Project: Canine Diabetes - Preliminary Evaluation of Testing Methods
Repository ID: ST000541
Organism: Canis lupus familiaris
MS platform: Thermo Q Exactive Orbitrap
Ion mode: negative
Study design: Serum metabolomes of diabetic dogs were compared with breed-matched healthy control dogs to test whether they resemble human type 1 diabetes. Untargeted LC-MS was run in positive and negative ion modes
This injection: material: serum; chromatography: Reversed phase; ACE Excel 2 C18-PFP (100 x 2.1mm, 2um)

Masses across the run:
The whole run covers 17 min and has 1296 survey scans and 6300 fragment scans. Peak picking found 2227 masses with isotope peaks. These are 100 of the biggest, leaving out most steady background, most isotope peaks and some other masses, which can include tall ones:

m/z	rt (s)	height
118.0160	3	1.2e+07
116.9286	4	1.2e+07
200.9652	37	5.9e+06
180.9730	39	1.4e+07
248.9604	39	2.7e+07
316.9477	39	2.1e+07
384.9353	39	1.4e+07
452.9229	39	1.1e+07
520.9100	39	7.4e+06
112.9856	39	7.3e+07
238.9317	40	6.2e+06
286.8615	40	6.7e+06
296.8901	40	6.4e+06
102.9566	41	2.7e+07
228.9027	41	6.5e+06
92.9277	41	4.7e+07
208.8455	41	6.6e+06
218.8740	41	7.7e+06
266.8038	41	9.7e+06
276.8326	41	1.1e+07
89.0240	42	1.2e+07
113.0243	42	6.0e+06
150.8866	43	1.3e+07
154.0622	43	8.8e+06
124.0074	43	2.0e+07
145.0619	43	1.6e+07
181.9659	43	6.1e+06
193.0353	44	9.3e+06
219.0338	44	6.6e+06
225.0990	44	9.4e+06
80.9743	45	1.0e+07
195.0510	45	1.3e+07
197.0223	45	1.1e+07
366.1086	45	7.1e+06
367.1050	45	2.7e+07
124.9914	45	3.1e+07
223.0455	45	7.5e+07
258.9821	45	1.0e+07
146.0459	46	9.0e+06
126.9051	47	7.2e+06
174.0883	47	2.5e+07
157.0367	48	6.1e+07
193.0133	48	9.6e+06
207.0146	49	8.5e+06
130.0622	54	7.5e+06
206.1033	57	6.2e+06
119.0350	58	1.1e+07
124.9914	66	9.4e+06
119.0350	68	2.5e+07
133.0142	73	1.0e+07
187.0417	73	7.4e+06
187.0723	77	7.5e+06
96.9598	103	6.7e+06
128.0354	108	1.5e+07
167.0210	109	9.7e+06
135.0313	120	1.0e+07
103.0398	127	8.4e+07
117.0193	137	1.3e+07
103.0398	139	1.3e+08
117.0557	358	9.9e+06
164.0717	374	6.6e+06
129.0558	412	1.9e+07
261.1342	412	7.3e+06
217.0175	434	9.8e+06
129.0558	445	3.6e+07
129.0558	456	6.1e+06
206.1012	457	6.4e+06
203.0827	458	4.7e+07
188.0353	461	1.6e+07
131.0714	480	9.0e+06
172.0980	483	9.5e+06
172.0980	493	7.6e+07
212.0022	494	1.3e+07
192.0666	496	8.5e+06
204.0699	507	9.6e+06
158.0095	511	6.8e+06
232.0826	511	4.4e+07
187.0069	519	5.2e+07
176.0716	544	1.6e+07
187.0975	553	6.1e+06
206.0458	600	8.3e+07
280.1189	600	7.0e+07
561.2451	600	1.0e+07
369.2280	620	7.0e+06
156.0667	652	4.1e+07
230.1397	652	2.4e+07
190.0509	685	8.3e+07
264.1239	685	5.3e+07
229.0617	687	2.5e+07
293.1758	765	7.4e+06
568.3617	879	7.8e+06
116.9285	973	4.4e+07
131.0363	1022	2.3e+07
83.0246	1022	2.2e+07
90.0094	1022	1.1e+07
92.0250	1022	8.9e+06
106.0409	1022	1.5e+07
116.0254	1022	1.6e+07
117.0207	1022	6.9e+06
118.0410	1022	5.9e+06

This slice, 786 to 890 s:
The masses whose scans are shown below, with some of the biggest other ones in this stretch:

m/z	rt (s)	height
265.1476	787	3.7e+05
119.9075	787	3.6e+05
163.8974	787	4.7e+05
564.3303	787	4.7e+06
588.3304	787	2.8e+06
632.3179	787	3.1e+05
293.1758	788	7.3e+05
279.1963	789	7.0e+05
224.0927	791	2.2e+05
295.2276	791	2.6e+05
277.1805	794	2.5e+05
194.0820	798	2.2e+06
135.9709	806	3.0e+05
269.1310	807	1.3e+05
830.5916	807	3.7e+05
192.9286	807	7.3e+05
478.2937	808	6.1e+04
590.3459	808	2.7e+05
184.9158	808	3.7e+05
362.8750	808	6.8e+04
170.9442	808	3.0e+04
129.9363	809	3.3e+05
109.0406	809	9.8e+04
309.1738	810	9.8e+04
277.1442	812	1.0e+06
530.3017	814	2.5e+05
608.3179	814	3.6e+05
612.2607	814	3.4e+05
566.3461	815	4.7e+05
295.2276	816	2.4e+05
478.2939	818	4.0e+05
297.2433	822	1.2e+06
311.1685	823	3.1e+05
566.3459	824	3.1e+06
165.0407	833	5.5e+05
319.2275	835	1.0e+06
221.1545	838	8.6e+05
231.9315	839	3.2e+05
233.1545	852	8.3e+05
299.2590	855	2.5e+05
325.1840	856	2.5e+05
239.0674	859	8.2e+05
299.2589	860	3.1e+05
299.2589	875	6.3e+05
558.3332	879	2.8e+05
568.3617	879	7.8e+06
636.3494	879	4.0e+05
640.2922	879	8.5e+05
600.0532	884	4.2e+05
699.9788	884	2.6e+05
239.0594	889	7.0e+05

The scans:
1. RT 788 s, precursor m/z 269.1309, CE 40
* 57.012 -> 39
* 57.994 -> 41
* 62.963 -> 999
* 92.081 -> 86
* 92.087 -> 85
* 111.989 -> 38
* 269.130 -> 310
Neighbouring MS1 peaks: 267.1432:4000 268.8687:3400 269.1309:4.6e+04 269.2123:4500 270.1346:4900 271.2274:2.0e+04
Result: Ion formula probably C14H22O3P-.

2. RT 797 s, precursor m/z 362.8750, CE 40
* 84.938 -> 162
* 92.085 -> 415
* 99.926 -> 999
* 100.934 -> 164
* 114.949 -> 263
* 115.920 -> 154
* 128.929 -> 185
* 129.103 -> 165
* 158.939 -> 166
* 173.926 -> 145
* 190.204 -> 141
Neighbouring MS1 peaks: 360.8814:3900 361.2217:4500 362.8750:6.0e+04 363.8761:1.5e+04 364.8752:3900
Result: Reads as inorganic or metal-containing ion.

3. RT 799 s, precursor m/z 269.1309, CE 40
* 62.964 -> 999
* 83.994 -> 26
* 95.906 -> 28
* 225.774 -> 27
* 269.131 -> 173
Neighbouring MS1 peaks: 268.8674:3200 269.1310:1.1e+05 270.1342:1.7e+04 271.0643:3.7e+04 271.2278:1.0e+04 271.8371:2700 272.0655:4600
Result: Ion C14H22O3P-, likely [M-H]- of C14H23O3P; structure open. Likely class: Benzene and substituted derivatives.

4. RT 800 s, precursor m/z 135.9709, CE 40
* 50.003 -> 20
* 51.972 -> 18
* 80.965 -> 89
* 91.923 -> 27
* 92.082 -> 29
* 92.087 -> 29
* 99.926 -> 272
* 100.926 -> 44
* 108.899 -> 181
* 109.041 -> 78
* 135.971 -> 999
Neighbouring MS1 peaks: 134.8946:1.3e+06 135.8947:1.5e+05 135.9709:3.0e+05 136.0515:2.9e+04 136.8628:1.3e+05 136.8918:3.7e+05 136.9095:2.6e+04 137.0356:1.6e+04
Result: Ion C2H2NO4S-, likely [M-H]- of C2H3NO4S; structure open.

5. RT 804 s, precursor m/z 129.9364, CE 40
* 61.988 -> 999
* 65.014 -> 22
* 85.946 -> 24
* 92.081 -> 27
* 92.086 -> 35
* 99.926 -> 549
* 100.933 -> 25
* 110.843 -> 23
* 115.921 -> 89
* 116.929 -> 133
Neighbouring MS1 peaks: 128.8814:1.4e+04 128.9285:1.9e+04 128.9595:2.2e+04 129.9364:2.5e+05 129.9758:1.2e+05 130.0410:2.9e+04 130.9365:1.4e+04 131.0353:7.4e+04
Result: Reads as inorganic or metal-containing ion.

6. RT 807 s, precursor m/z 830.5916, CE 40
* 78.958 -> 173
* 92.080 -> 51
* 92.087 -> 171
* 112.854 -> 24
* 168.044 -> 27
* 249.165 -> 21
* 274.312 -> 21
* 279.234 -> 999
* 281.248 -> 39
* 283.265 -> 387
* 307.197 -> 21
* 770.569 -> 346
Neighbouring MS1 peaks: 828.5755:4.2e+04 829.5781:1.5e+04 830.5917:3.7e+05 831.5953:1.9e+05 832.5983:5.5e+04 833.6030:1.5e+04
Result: Fragments are those of a phosphatidylcholine. Mass fits PC 18:0_18:2, C44H84NO8P, as [M+HCOO]-. Chain lengths come from the fragments; sn-positions and double-bond positions are open.
Peaks: 78.958 O3P- | 279.234 C18H31O2- | 770.569 C43H81NO8P- (loss of C2H4O2)

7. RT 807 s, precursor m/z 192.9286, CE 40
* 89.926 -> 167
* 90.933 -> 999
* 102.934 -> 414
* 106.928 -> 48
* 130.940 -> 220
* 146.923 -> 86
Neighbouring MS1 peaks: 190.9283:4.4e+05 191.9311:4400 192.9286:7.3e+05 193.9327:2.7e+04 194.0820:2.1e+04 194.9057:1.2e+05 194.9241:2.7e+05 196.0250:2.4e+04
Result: Reads as inorganic or metal-containing ion.

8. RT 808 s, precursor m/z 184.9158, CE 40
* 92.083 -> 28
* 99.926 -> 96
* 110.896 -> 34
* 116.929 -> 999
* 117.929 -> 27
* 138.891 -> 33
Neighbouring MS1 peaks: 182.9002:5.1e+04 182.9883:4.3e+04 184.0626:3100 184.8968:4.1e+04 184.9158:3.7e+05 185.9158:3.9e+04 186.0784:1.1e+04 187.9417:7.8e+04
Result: Reads as inorganic or metal-containing ion.

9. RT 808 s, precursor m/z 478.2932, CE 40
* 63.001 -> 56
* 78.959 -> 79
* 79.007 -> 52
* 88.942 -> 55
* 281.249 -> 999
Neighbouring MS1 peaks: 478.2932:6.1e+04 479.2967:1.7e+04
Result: Ion C23H45NO7P-, likely [M-H]- of C23H46NO7P; structure open. Likely class: Glycerophospholipids.
Peaks: 78.959 O3P- | 281.249 C18H33O2- (loss of C5H12NO5P)

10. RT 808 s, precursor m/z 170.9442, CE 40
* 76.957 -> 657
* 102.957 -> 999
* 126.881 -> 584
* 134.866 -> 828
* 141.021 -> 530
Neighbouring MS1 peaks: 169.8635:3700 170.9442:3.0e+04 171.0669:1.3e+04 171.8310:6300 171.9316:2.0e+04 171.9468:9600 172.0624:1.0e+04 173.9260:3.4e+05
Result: Reads as inorganic or metal-containing ion.

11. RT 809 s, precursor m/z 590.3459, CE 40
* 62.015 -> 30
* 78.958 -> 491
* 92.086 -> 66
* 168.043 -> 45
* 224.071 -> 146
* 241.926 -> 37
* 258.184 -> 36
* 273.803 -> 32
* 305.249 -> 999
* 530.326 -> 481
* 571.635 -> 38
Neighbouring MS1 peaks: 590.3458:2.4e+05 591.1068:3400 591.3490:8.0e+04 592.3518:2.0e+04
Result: LPC 20:3, C28H52NO7P, [M+HCOO]-; lysophosphatidylcholine by its class-specific fragments. The chain is known only by its carbons and double bonds.
Peaks: 78.958 O3P- | 168.043 C4H11NO4P- | 305.249 C20H33O2- | 530.326 C27H49NO7P- (loss of C2H4O2)

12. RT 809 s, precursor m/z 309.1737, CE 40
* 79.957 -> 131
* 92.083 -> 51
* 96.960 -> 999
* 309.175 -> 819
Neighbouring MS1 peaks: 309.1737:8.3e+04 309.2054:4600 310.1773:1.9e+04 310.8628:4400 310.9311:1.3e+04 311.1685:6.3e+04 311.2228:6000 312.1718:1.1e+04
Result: [M-H]- of C14H30O5S; probably C12-ae1s (tentative), CCCCCCCCCCCCOCCOS(=O)(=O)O or a near isomer. A better scan would help confirm this.
Peaks: 96.960 HO4S- | 309.175 C14H29O5S- precursor

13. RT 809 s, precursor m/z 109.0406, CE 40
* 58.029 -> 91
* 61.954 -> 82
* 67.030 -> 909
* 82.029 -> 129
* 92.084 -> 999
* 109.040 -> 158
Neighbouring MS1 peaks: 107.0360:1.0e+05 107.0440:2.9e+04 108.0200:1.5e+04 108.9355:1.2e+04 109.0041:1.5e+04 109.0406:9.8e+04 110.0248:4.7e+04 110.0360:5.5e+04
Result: Ion C5H5N2O-, likely [M-H]- of C5H6N2O; structure open.
Peaks: 67.030 C3H3N2- (loss of C2H2O) | 82.029 C4H4NO- (loss of HCN) | 109.040 C5H5N2O- precursor
Possible structures for C5H6N2O [M-H]- (probability): 0.43 N-[(Z)-2-cyanoethenyl]acetamide, CC(=O)NC=CC#N | 0.08 N-(1-cyanoethenyl)acetamide, C=C(C#N)NC(C)=O | 0.49 none of these

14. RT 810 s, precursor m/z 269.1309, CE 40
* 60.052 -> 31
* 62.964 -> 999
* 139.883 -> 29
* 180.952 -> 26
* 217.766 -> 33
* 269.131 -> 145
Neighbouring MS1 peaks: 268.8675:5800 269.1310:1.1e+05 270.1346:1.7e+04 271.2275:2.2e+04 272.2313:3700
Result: Ion C14H22O3P-, likely [M-H]- of C14H23O3P; structure open.

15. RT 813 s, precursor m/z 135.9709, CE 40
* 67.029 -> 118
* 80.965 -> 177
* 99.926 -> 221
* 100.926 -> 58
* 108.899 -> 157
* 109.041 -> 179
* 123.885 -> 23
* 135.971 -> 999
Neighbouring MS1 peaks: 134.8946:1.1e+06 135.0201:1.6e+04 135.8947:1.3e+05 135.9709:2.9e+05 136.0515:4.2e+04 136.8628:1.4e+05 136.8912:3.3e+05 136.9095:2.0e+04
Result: Ion C2H2NO4S-, likely [M-H]- of C2H3NO4S; structure open.

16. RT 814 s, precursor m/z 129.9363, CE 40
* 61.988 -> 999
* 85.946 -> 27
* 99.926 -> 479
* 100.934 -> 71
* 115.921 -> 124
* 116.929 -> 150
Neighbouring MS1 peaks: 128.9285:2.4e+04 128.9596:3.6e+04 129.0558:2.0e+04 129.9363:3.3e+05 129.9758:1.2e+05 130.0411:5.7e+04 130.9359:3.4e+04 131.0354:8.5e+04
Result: Reads as inorganic or metal-containing ion.

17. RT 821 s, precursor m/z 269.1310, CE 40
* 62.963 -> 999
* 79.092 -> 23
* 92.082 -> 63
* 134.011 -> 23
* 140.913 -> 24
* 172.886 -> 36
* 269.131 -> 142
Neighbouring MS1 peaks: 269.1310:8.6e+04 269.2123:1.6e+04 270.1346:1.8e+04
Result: Ion formula C14H22O3P-; adduct and structure open. Likely class: Benzene and substituted derivatives.
Possible structures for C14H23O3P [M-H]- (probability): 0.09 (2,4-ditert-butylphenyl) dihydrogen phosphite, CC(C)(C)c1ccc(OP(O)O)c(C(C)(C)C)c1 | 0.07 (3,5-ditert-butylphenyl) dihydrogen phosphite, CC(C)(C)c1cc(OP(O)O)cc(C(C)(C)C)c1 | 0.04 (2,6-ditert-butylphenyl) dihydrogen phosphite, CC(C)(C)c1cccc(C(C)(C)C)c1OP(O)O | 0.80 none of these

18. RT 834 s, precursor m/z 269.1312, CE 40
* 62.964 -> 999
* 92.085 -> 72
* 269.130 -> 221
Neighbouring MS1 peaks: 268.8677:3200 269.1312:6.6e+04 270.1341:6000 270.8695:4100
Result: Ion formula C14H22O3P-; adduct and structure open.
Possible structures for C14H23O3P [M-H]- (probability): 0.09 (2,4-ditert-butylphenyl) dihydrogen phosphite, CC(C)(C)c1ccc(OP(O)O)c(C(C)(C)C)c1 | 0.07 (3,5-ditert-butylphenyl) dihydrogen phosphite, CC(C)(C)c1cc(OP(O)O)cc(C(C)(C)C)c1 | 0.04 (2,6-ditert-butylphenyl) dihydrogen phosphite, CC(C)(C)c1cccc(C(C)(C)C)c1OP(O)O | 0.80 none of these

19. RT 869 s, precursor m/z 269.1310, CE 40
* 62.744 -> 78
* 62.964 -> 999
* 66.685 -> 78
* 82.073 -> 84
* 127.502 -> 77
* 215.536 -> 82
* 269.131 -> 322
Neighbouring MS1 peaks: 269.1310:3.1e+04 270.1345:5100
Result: Ion formula probably C14H22O3P-. A better scan would help confirm this.

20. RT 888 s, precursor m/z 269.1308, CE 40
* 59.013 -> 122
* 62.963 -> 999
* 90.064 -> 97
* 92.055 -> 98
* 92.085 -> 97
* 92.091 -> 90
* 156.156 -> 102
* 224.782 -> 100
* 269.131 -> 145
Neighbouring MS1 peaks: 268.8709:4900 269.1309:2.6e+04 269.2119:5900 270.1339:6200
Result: Ion formula probably C14H22O3P-. A better scan would help confirm this.

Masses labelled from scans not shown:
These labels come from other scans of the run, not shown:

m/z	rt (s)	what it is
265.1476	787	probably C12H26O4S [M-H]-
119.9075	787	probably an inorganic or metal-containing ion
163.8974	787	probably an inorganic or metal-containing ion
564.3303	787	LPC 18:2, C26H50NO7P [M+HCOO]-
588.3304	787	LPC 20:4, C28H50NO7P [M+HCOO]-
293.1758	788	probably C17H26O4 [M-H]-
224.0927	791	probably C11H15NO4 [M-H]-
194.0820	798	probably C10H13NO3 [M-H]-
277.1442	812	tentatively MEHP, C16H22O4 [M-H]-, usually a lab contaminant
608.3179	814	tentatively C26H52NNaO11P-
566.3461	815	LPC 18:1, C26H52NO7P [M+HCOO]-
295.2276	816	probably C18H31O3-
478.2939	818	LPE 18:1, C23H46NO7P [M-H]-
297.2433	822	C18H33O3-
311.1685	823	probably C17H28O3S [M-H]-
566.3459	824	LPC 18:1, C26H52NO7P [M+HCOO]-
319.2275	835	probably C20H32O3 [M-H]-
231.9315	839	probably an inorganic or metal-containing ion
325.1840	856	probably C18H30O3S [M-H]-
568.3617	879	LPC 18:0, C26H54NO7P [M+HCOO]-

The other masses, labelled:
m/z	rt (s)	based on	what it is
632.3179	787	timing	probably [M+HCOO+HCOONa]- of the molecule that gives 564.3303 (LPC 18:2)
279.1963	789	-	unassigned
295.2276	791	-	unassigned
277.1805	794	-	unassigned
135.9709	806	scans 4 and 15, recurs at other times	probably C2H3NO4S [M-H]- (perhaps background, or a peak's tail)
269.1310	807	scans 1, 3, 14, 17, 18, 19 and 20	probably C14H23O3P [M-H]-
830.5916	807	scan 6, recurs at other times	PC 18:0_18:2, C44H84NO8P [M+HCOO]- (perhaps background, or a peak's tail)
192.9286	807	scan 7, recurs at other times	probably an inorganic or metal-containing ion (perhaps background, or a peak's tail)
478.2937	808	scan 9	probably C23H46NO7P [M-H]-
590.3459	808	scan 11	LPC 20:3, C28H52NO7P [M+HCOO]-
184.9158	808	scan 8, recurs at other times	probably an inorganic or metal-containing ion (perhaps background, or a peak's tail)
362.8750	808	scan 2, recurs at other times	probably an inorganic or metal-containing ion (perhaps background, or a peak's tail)
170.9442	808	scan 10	probably an inorganic or metal-containing ion
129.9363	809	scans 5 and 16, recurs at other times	probably an inorganic or metal-containing ion (perhaps background, or a peak's tail)
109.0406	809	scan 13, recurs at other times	probably C5H6N2O [M-H]- (perhaps background, or a peak's tail)
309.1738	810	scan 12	likely C12-ae1s (tentative) or an isomer, C14H30O5S [M-H]-, usually a lab contaminant
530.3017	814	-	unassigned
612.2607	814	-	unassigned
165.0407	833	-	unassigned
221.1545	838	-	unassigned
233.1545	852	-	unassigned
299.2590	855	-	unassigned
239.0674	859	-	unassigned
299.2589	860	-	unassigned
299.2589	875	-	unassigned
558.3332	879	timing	probably [M+Cl]- of the molecule that gives 568.3617 (LPC 18:0)
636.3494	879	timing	probably [M+HCOO+HCOONa]- of the molecule that gives 568.3617 (LPC 18:0)
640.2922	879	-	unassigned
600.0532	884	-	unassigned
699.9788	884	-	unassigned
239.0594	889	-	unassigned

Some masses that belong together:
- At 787 s, 2 masses probably come from one molecule, LPC 18:2 (C26H50NO7P): 564.3303 [M+HCOO]- and 632.3179 [M+HCOO+HCOONa]-.
- At 879 s, 3 masses probably come from one molecule, LPC 18:0 (C26H54NO7P): 568.3617 [M+HCOO]-, 558.3332 [M+Cl]- and 636.3494 [M+HCOO+HCOONa]-.